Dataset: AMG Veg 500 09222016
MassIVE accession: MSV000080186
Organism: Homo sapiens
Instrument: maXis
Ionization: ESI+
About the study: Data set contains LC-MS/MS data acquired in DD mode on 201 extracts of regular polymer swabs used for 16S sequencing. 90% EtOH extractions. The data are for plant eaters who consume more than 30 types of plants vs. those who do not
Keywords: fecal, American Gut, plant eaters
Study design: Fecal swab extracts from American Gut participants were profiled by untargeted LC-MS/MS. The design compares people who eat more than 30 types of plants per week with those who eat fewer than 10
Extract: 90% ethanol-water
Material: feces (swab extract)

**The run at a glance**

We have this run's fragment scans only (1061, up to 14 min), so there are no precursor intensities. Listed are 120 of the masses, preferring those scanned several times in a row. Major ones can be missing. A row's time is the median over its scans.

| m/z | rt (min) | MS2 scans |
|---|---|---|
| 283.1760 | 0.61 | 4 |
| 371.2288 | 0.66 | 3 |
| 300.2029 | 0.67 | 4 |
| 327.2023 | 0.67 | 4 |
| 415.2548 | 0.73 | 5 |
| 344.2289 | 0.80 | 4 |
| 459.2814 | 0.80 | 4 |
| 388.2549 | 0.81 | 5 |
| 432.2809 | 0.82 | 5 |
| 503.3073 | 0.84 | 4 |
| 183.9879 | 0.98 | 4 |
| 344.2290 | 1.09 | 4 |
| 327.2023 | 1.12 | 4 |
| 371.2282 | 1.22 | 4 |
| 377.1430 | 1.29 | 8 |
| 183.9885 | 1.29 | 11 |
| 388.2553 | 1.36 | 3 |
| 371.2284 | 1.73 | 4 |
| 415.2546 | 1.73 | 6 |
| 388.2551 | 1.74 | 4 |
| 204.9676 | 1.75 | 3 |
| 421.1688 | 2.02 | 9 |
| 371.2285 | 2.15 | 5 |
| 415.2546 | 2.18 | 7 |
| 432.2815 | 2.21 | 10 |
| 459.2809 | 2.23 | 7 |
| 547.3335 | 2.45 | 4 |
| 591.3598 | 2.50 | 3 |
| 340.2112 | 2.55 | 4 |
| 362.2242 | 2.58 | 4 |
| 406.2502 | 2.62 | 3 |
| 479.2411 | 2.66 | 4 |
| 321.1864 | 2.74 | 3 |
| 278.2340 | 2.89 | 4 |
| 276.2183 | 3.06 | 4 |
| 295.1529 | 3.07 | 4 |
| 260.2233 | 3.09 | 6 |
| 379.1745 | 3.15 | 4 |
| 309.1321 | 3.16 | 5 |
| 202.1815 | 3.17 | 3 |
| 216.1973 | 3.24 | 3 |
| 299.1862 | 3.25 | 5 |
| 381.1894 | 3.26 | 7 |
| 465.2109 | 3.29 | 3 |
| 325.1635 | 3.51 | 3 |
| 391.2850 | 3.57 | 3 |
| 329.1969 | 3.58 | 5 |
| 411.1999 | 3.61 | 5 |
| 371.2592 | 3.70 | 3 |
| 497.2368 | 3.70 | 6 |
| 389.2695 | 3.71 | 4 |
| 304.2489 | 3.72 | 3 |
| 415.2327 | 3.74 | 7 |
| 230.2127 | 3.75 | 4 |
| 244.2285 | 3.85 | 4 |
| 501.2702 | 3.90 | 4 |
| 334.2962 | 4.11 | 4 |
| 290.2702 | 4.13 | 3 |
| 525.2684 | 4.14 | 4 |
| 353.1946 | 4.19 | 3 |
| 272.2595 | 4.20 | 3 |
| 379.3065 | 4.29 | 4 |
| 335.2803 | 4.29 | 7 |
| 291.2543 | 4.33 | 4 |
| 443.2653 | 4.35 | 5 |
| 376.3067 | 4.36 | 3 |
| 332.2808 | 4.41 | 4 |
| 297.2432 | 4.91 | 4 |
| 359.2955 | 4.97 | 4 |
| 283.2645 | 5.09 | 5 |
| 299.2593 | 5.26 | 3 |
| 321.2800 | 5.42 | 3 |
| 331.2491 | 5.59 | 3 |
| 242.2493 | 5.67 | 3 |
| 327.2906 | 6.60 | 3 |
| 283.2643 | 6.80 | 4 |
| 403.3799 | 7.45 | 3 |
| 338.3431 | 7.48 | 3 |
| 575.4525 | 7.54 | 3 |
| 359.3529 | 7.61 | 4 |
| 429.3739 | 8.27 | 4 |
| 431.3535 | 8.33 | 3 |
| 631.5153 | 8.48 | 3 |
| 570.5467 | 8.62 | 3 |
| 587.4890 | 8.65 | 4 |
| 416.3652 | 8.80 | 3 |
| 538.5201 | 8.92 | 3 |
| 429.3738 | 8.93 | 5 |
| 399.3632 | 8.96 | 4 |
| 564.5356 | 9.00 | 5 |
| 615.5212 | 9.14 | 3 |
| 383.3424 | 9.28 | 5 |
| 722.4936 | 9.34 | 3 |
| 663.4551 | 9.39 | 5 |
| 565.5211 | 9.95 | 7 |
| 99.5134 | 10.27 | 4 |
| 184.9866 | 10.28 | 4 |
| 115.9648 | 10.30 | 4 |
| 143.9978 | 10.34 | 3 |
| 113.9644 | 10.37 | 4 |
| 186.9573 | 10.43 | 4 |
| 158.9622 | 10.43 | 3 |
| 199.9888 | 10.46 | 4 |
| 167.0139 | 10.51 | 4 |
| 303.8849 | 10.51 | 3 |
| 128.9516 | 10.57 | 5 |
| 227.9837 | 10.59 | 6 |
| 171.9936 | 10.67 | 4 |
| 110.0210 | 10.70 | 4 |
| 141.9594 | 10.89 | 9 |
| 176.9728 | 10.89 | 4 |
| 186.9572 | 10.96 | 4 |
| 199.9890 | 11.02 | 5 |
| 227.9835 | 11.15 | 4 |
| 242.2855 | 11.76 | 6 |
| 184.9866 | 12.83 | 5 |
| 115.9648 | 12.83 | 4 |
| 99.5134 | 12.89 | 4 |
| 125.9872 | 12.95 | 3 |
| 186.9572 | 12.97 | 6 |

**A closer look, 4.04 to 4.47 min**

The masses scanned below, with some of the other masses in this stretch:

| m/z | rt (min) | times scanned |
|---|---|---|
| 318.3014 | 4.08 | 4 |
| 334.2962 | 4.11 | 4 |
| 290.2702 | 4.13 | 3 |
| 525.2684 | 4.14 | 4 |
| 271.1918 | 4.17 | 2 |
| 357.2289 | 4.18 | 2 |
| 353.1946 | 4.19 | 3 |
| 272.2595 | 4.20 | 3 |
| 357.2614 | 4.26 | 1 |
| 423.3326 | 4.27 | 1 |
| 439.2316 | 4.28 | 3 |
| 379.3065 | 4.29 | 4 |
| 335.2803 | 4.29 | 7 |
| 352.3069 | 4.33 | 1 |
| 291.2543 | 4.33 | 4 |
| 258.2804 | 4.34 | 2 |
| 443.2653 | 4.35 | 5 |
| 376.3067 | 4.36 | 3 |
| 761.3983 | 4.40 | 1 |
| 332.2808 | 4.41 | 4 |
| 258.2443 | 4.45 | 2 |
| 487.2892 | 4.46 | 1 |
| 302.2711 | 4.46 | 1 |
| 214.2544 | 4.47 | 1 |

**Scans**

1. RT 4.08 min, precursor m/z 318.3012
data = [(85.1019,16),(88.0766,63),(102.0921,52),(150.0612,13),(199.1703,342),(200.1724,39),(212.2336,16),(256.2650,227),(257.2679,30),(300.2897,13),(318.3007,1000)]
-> Likely formula C18H39NO3 ([M+H]+, ion C18H40NO3+).

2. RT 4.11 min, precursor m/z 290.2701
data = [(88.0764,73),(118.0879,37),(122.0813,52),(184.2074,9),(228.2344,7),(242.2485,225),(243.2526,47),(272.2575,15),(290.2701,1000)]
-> Likely formula C16H35NO3 ([M+H]+, ion C16H36NO3+).
Ranked candidates for C16H35NO3 [M+H]+: N,N-bis(2-hydroxyethyl)dodecan-1-amine oxide, CCCCCCCCCCCC[N+]([O-])(CCO)CCO, p=46%; none of these, p=54%
Annotated peaks: m/z 88.0764 C4H10NO+; m/z 122.0813 C4H12NO3+; m/z 184.2074 C12H26N+; m/z 242.2485 C15H32NO+ loss of CH4O2; m/z 290.2701 C16H36NO3+ precursor

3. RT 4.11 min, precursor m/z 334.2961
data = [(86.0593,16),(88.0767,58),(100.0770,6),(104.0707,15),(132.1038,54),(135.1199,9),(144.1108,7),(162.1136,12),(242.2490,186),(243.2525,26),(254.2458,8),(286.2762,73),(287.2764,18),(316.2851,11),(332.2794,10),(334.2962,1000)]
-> Likely formula C18H39NO4 ([M+H]+, ion C18H40NO4+).
Ranked candidates for C18H39NO4 [M+H]+: CCCCCCCCCCCC[N+]([O-])(CCO)CCOCCO (in silico), p=12%; 3-[2,3-dihydroxypropyl(dodecyl)amino]propane-1,2-diol, CCCCCCCCCCCCN(CC(O)CO)CC(O)CO, p=12%; none of these, p=76%
Annotated peaks: m/z 88.0767 C4H10NO+; m/z 104.0707 C4H10NO2+; m/z 162.1136 C7H16NO3+; m/z 242.2490 C15H32NO+ loss of C3H8O3; m/z 286.2762 C17H36NO2+ loss of CH4O2; m/z 316.2851 C18H38NO3+ loss of H2O; m/z 334.2962 C18H40NO4+ precursor

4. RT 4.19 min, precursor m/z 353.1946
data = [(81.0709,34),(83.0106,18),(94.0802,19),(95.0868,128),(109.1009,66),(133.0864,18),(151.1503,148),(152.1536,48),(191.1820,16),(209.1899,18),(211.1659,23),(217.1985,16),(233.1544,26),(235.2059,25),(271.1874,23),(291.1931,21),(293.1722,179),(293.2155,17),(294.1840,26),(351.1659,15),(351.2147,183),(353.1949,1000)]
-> Likely formula C17H30O6 ([M+Na]+, ion C17H30NaO6+).
Ranked candidates for C17H30O6 [M+Na]+: (3,7-diacetyloxy-2,8-dimethylnonan-5-yl) acetate, CC(=O)OC(CC(OC(C)=O)C(C)C)CC(OC(C)=O)C(C)C, p=11%; 2,2-bis(acetyloxymethyl)nonyl acetate, CCCCCCCC(COC(C)=O)(COC(C)=O)COC(C)=O, p=11%; none of these, p=78%
Annotated peaks: m/z 81.0709 C6H9+; m/z 83.0106 C2H4NaO2+; m/z 95.0868 C7H11+; m/z 109.1009 C8H13+; m/z 133.0864 C6H13O3+; m/z 233.1544 C15H21O2+; m/z 291.1931 C16H28NaO3+ loss of CH2O3; m/z 293.1722 C15H26NaO4+ loss of C2H4O2; m/z 294.1840 C17H26O4+•; m/z 353.1949 C17H30NaO6+ precursor

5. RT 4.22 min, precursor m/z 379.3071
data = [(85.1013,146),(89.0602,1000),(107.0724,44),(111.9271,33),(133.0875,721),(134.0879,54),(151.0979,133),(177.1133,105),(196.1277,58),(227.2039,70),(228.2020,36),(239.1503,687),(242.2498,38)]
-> Likely formula C20H42O6 ([M+H]+, ion C20H43O6+).
Annotated peaks: m/z 85.1013 C6H13+; m/z 89.0602 C4H9O2+; m/z 133.0875 C6H13O3+; m/z 151.0979 C6H15O4+; m/z 177.1133 C8H17O4+; m/z 239.1503 C10H23O6+

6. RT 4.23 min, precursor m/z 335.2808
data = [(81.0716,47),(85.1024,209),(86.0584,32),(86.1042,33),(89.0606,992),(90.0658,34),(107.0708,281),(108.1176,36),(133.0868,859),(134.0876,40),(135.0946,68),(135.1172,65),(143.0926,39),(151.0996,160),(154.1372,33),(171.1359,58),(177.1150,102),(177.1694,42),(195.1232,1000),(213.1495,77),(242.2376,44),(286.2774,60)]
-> Tentatively 2-[2-[2-(2-decoxyethoxy)ethoxy]ethoxy]ethanol, CCCCCCCCCCOCCOCCOCCOCCO or a related isomer (C18H38O5, [M+H]+).
Annotated peaks: m/z 85.1024 C6H13+; m/z 107.0708 C4H11O3+; m/z 135.1172 C10H15+; m/z 195.1232 C8H19O5+

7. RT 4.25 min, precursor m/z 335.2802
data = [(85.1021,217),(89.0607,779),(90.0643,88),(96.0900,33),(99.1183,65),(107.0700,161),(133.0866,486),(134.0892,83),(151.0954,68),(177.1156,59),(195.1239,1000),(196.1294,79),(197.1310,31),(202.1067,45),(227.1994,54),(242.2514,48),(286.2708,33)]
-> Tentatively 2-[2-[2-(2-decoxyethoxy)ethoxy]ethoxy]ethanol, CCCCCCCCCCOCCOCCOCCOCCO or a related isomer (C18H38O5, [M+H]+).
Annotated peaks: m/z 85.1021 C6H13+; m/z 99.1183 C7H15+; m/z 107.0700 C4H11O3+; m/z 195.1239 C8H19O5+

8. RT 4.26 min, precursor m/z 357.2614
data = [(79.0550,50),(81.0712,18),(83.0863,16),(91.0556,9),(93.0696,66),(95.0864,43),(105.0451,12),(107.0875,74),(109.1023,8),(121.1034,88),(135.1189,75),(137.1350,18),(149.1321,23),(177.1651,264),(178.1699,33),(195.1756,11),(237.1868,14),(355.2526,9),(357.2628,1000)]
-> Appears at about the same time as scan 6, and the two masses fit one molecule, C18H38O5, as [M+H]+ there and [M+Na]+ here. Tentatively 2-[2-[2-(2-decoxyethoxy)ethoxy]ethoxy]ethanol, CCCCCCCCCCOCCOCCOCCOCCO or a related isomer (C18H38O5, [M+Na]+). This ion alone may not settle the call.
Annotated peaks: m/z 79.0550 C6H7+; m/z 81.0712 C6H9+; m/z 83.0863 C6H11+; m/z 93.0696 C7H9+; m/z 95.0864 C7H11+; m/z 177.1651 C13H21+; m/z 237.1868 C15H25O2+; m/z 357.2628 C18H38NaO5+ precursor

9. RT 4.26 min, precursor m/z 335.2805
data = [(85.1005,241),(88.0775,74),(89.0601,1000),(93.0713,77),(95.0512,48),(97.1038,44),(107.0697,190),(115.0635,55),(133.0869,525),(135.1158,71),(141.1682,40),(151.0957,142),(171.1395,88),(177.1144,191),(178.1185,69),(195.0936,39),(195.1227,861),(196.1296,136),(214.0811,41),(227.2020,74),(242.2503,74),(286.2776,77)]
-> Likely formula C18H38O5 ([M+H]+, ion C18H39O5+). This scan alone may not settle the call.
Ranked candidates for C18H38O5 [M+H]+: 2-[2-[2-(2-decoxyethoxy)ethoxy]ethoxy]ethanol, CCCCCCCCCCOCCOCCOCCOCCO, p=34%; 2-[2-[2-[2-(3-methylnonoxy)ethoxy]ethoxy]ethoxy]ethanol, CCCCCCC(C)CCOCCOCCOCCOCCO, p=5%; 2-[2-[2-[2-(2-methylnonoxy)ethoxy]ethoxy]ethoxy]ethanol, CCCCCCCC(C)COCCOCCOCCOCCO, p=5%; 2-[2-[2-[2-(4-methylnonoxy)ethoxy]ethoxy]ethoxy]ethanol, CCCCCC(C)CCCOCCOCCOCCOCCO, p=5%; 2-[2-[2-[2-(2-ethyloctoxy)ethoxy]ethoxy]ethoxy]ethanol, CCCCCCC(CC)COCCOCCOCCOCCO, p=3%; none of these, p=48%
Annotated peaks: m/z 93.0713 C7H9+; m/z 171.1395 C10H19O2+; m/z 195.1227 C8H19O5+

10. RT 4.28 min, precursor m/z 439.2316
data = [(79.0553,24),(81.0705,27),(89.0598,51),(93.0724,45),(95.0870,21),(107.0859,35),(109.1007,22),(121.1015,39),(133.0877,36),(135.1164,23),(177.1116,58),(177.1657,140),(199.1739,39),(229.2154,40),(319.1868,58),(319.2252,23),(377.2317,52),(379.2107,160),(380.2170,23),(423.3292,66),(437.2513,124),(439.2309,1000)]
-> Likely formula C21H36O8 ([M+Na]+, ion C21H36NaO8+).

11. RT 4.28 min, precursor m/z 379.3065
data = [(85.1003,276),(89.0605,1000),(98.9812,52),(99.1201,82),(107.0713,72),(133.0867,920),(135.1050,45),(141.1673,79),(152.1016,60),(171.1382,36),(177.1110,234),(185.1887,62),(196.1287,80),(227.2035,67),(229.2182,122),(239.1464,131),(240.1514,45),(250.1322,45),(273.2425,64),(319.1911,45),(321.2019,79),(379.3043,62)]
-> Likely formula C20H42O6 ([M+H]+, ion C20H43O6+). This scan alone may not settle the call.
Annotated peaks: m/z 89.0605 C4H9O2+; m/z 107.0713 C4H11O3+; m/z 133.0867 C6H13O3+; m/z 229.2182 C14H29O2+; m/z 273.2425 C16H33O3+; m/z 379.3043 C20H43O6+ precursor

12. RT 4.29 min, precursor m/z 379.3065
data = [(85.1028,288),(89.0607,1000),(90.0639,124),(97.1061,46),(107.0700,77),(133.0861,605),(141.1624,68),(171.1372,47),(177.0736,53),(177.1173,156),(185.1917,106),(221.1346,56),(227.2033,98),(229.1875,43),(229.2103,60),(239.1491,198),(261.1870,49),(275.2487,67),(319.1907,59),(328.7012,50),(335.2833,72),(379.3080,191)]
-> Likely formula C20H42O6 ([M+H]+, ion C20H43O6+). This scan alone may not settle the call.
Annotated peaks: m/z 89.0607 C4H9O2+; m/z 107.0700 C4H11O3+; m/z 133.0861 C6H13O3+; m/z 185.1917 C12H25O+; m/z 239.1491 C10H23O6+; m/z 379.3080 C20H43O6+ precursor

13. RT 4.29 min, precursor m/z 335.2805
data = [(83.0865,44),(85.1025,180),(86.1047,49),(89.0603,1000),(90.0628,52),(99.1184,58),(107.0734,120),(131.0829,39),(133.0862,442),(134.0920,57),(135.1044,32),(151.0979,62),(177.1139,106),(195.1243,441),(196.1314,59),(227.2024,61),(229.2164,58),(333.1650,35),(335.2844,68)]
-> Tentatively 2-[2-[2-(2-decoxyethoxy)ethoxy]ethoxy]ethanol, CCCCCCCCCCOCCOCCOCCOCCO or a related isomer (C18H38O5, [M+H]+).
Annotated peaks: m/z 83.0865 C6H11+; m/z 85.1025 C6H13+; m/z 151.0979 C6H15O4+; m/z 195.1243 C8H19O5+; m/z 229.2164 C14H29O2+; m/z 335.2844 C18H39O5+ precursor

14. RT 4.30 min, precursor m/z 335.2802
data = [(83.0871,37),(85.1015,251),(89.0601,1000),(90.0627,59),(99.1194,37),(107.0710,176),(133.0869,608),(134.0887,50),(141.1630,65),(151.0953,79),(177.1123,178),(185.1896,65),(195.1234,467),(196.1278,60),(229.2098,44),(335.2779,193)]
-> Tentatively 2-[2-[2-(2-decoxyethoxy)ethoxy]ethoxy]ethanol, CCCCCCCCCCOCCOCCOCCOCCO or a related isomer (C18H38O5, [M+H]+). Class: Organooxygen compounds.
Annotated peaks: m/z 85.1015 C6H13+; m/z 107.0710 C4H11O3+; m/z 195.1234 C8H19O5+; m/z 335.2779 C18H39O5+ precursor

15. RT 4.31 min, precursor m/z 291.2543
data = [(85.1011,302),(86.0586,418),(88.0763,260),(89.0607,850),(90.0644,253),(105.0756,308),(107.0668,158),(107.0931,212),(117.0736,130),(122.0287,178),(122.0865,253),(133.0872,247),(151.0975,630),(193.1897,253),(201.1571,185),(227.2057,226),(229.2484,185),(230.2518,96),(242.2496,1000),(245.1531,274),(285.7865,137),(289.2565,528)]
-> The ion is C16H35O4+. This scan alone may not settle the call.

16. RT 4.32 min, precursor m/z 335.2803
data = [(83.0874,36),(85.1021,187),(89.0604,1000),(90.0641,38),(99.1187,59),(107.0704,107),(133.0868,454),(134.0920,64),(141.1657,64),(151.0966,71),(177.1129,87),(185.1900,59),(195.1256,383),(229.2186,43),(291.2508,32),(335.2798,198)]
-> Tentatively 2-[2-[2-(2-decoxyethoxy)ethoxy]ethoxy]ethanol, CCCCCCCCCCOCCOCCOCCOCCO or a related isomer (C18H38O5, [M+H]+).
Annotated peaks: m/z 85.1021 C6H13+; m/z 107.0704 C4H11O3+; m/z 151.0966 C6H15O4+; m/z 185.1900 C12H25O+; m/z 229.2186 C14H29O2+; m/z 335.2798 C18H39O5+ precursor

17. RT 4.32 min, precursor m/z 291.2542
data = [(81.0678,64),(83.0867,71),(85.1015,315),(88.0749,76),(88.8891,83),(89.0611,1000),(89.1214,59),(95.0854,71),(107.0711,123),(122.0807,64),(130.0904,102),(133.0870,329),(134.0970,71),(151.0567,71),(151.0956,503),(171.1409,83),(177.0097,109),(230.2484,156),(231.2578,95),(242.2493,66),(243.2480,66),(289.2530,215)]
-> Likely formula C16H34O4 ([M+H]+, ion C16H35O4+). This scan alone may not settle the call.
Ranked candidates for C16H34O4 [M+H]+: 2-[2-(2-decoxyethoxy)ethoxy]ethanol, CCCCCCCCCCOCCOCCOCCO, p=26%; 2-[2-[2-(3-methylnonoxy)ethoxy]ethoxy]ethanol, CCCCCCC(C)CCOCCOCCOCCO, p=3%; none of these, p=71%
Annotated peaks: m/z 83.0867 C6H11+; m/z 85.1015 C6H13+; m/z 95.0854 C7H11+; m/z 107.0711 C4H11O3+

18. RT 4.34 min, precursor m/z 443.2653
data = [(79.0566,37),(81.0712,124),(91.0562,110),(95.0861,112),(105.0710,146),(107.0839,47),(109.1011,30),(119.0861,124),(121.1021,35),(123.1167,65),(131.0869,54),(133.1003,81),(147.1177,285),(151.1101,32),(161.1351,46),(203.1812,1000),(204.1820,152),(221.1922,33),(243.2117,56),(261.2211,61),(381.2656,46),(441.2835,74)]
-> Tentative composition C23H39O8+.
Ranked candidates for C23H38O8 [M+H]+: Cochliobolin E, CC(=O)OCC1C2C(COC3OC(CO)C(O)C(O)C3O)=C(C)C1(C)CCC2C(C)C, p=11%; none of these, p=89%
Annotated peaks: m/z 81.0712 C6H9+; m/z 95.0861 C7H11+; m/z 105.0710 C8H9+; m/z 119.0861 C9H11+; m/z 123.1167 C9H15+; m/z 131.0869 C10H11+; m/z 147.1177 C11H15+; m/z 203.1812 C15H23+; m/z 243.2117 C18H27+; m/z 261.2211 C18H29O+; m/z 381.2656 C22H37O5+ loss of CH2O3

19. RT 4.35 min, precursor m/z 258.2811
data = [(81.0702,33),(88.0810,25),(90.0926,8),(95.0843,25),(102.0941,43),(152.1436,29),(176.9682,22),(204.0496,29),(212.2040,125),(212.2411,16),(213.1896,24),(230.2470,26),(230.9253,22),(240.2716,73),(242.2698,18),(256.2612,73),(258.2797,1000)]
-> Mass differences fit H2O to 240.2716, C2H6O to 212.2411. Low-mass fragments fit 90.0926 C4H12NO+. Formula: undetermined. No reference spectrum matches.

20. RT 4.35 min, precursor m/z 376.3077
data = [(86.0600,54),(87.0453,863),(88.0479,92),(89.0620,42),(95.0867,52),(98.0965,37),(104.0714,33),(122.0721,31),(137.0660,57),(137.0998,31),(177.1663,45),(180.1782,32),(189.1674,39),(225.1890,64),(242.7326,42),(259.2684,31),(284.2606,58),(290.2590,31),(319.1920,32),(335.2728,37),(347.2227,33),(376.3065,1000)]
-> Low-mass fragments fit 95.0867 C7H11+, 87.0453 C4H7O2+, 86.0600 C4H8NO+. Tentative formulas, best first: C20H42NO5+ 0.10. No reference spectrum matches.

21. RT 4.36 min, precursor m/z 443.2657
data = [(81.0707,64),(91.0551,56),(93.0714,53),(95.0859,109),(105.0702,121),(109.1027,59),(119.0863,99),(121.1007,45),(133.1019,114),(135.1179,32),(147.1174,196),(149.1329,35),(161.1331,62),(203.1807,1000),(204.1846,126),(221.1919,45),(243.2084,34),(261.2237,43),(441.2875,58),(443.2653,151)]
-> Tentative composition C23H39O8+.
Ranked candidates for C23H38O8 [M+H]+: Cochliobolin E, CC(=O)OCC1C2C(COC3OC(CO)C(O)C(O)C3O)=C(C)C1(C)CCC2C(C)C, p=12%; none of these, p=88%
Annotated peaks: m/z 81.0707 C6H9+; m/z 91.0551 C7H7+; m/z 95.0859 C7H11+; m/z 105.0702 C8H9+; m/z 109.1027 C8H13+; m/z 119.0863 C9H11+; m/z 133.1019 C10H13+; m/z 147.1174 C11H15+; m/z 161.1331 C12H17+; m/z 203.1807 C15H23+; m/z 221.1919 C15H25O+; m/z 261.2237 C18H29O+; m/z 443.2653 C23H39O8+ precursor

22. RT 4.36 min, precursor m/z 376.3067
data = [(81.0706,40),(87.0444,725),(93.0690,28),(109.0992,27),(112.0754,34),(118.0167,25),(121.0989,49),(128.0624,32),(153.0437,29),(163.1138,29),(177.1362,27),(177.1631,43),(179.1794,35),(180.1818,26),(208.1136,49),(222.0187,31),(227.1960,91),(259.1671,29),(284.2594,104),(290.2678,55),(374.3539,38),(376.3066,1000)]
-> Low-mass fragments fit 87.0444 C4H7O2+, 81.0706 C6H9+. Tentative formulas, best first: C20H42NO5+ 0.43. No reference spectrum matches.

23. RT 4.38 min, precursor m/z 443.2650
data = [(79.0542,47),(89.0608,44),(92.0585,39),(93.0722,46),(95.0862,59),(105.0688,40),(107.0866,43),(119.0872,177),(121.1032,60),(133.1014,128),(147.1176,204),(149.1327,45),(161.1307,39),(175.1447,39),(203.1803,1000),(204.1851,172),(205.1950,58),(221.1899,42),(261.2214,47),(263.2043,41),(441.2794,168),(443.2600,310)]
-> Tentative composition C23H39O8+.
Ranked candidates for C23H38O8 [M+H]+: Cochliobolin E, CC(=O)OCC1C2C(COC3OC(CO)C(O)C(O)C3O)=C(C)C1(C)CCC2C(C)C, p=12%; none of these, p=88%
Annotated peaks: m/z 79.0542 C6H7+; m/z 89.0608 C4H9O2+; m/z 95.0862 C7H11+; m/z 107.0866 C8H11+; m/z 119.0872 C9H11+; m/z 133.1014 C10H13+; m/z 147.1176 C11H15+; m/z 149.1327 C11H17+; m/z 203.1803 C15H23+; m/z 205.1950 C15H25+; m/z 221.1899 C15H25O+; m/z 261.2214 C18H29O+

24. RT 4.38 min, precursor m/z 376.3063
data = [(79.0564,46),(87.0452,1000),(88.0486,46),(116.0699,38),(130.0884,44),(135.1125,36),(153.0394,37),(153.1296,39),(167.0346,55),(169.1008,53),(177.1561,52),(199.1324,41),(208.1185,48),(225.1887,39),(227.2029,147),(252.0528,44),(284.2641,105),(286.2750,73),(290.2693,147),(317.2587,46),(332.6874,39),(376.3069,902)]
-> Tentative formulas, best first: C20H42NO5+ 0.61. Under C20H42NO5+: assigned product ions: 290.2693 C16H36NO3+, 286.2750 C17H36NO2+, 227.2029 C14H27O2+, 208.1185 C8H18NO5+, 87.0452 C4H7O2+. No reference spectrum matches.

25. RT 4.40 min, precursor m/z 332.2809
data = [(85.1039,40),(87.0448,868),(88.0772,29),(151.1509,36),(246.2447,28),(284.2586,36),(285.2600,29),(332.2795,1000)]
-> The ion is C18H38NO4+. This scan alone may not settle the call.
Annotated peaks: m/z 87.0448 C4H7O2+; m/z 284.2586 C17H34NO2+ loss of CH4O2; m/z 332.2795 C18H38NO4+ precursor

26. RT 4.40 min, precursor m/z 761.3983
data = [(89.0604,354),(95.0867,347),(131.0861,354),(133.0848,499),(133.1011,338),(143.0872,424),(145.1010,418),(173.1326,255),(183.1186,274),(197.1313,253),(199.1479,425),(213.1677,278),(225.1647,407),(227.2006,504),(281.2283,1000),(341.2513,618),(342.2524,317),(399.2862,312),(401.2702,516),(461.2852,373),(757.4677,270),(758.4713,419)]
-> Low-mass fragments fit 145.1010 C11H13+, 143.0872 C11H11+, 133.1011 C10H13+, 131.0861 C10H11+, 95.0867 C7H11+, 89.0604 C4H9O2+. Possible markers: 89.0604 (polyethylene glycol unit). Formula: undetermined. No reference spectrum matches.

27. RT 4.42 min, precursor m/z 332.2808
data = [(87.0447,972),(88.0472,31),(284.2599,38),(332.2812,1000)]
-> Tentative composition C18H38NO4+.
Annotated peaks: m/z 87.0447 C4H7O2+; m/z 332.2812 C18H38NO4+ precursor

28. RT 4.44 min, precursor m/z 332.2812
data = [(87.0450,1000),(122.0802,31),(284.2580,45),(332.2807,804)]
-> Tentative composition C18H38NO4+.
Annotated peaks: m/z 87.0450 C4H7O2+; m/z 332.2807 C18H38NO4+ precursor

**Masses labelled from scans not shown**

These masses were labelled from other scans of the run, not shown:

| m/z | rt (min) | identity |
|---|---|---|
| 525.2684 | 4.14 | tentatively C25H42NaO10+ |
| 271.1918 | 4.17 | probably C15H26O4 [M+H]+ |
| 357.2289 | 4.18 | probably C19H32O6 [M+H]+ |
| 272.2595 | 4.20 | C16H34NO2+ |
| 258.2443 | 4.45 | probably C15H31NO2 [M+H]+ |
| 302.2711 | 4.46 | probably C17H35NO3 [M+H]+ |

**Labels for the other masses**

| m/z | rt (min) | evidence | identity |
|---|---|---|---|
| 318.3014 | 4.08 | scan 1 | probably C18H39NO3 [M+H]+ |
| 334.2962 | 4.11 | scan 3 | probably C18H39NO4 [M+H]+ |
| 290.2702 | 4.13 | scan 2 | probably C16H35NO3 [M+H]+ |
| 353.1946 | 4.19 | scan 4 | probably C17H30O6 [M+Na]+ |
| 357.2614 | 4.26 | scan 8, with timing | probably [M+Na]+ of the molecule that gives 335.2803 (C18H38O5), usually a lab contaminant |
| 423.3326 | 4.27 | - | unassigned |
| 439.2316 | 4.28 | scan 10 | probably C21H36O8 [M+Na]+ |
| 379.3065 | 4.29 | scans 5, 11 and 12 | probably C20H42O6 [M+H]+ |
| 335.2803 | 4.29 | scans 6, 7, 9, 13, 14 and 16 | tentatively 2-[2-[2-(2-decoxyethoxy)ethoxy]ethoxy]ethanol or an isomer, C18H38O5 [M+H]+, usually a lab contaminant |
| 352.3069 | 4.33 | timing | probably [M+NH4]+ of the molecule that gives 335.2803 (C18H38O5), usually a lab contaminant |
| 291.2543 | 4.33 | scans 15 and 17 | probably C16H34O4 [M+H]+ |
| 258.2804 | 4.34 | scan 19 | unassigned |
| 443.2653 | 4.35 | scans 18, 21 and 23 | tentatively C23H39O8+ |
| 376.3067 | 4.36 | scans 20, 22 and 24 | unassigned |
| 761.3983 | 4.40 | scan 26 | unassigned |
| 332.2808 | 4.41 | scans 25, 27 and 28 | probably C18H38NO4+ |
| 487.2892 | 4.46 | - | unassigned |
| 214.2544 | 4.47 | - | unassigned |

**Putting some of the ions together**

- At 4.29 min, 3 masses probably come from one molecule, tentatively 2-[2-[2-(2-decoxyethoxy)ethoxy]ethoxy]ethanol or an isomer (C18H38O5), usually a lab contaminant: 335.2803 [M+H]+, 357.2614 [M+Na]+ and 352.3069 [M+NH4]+.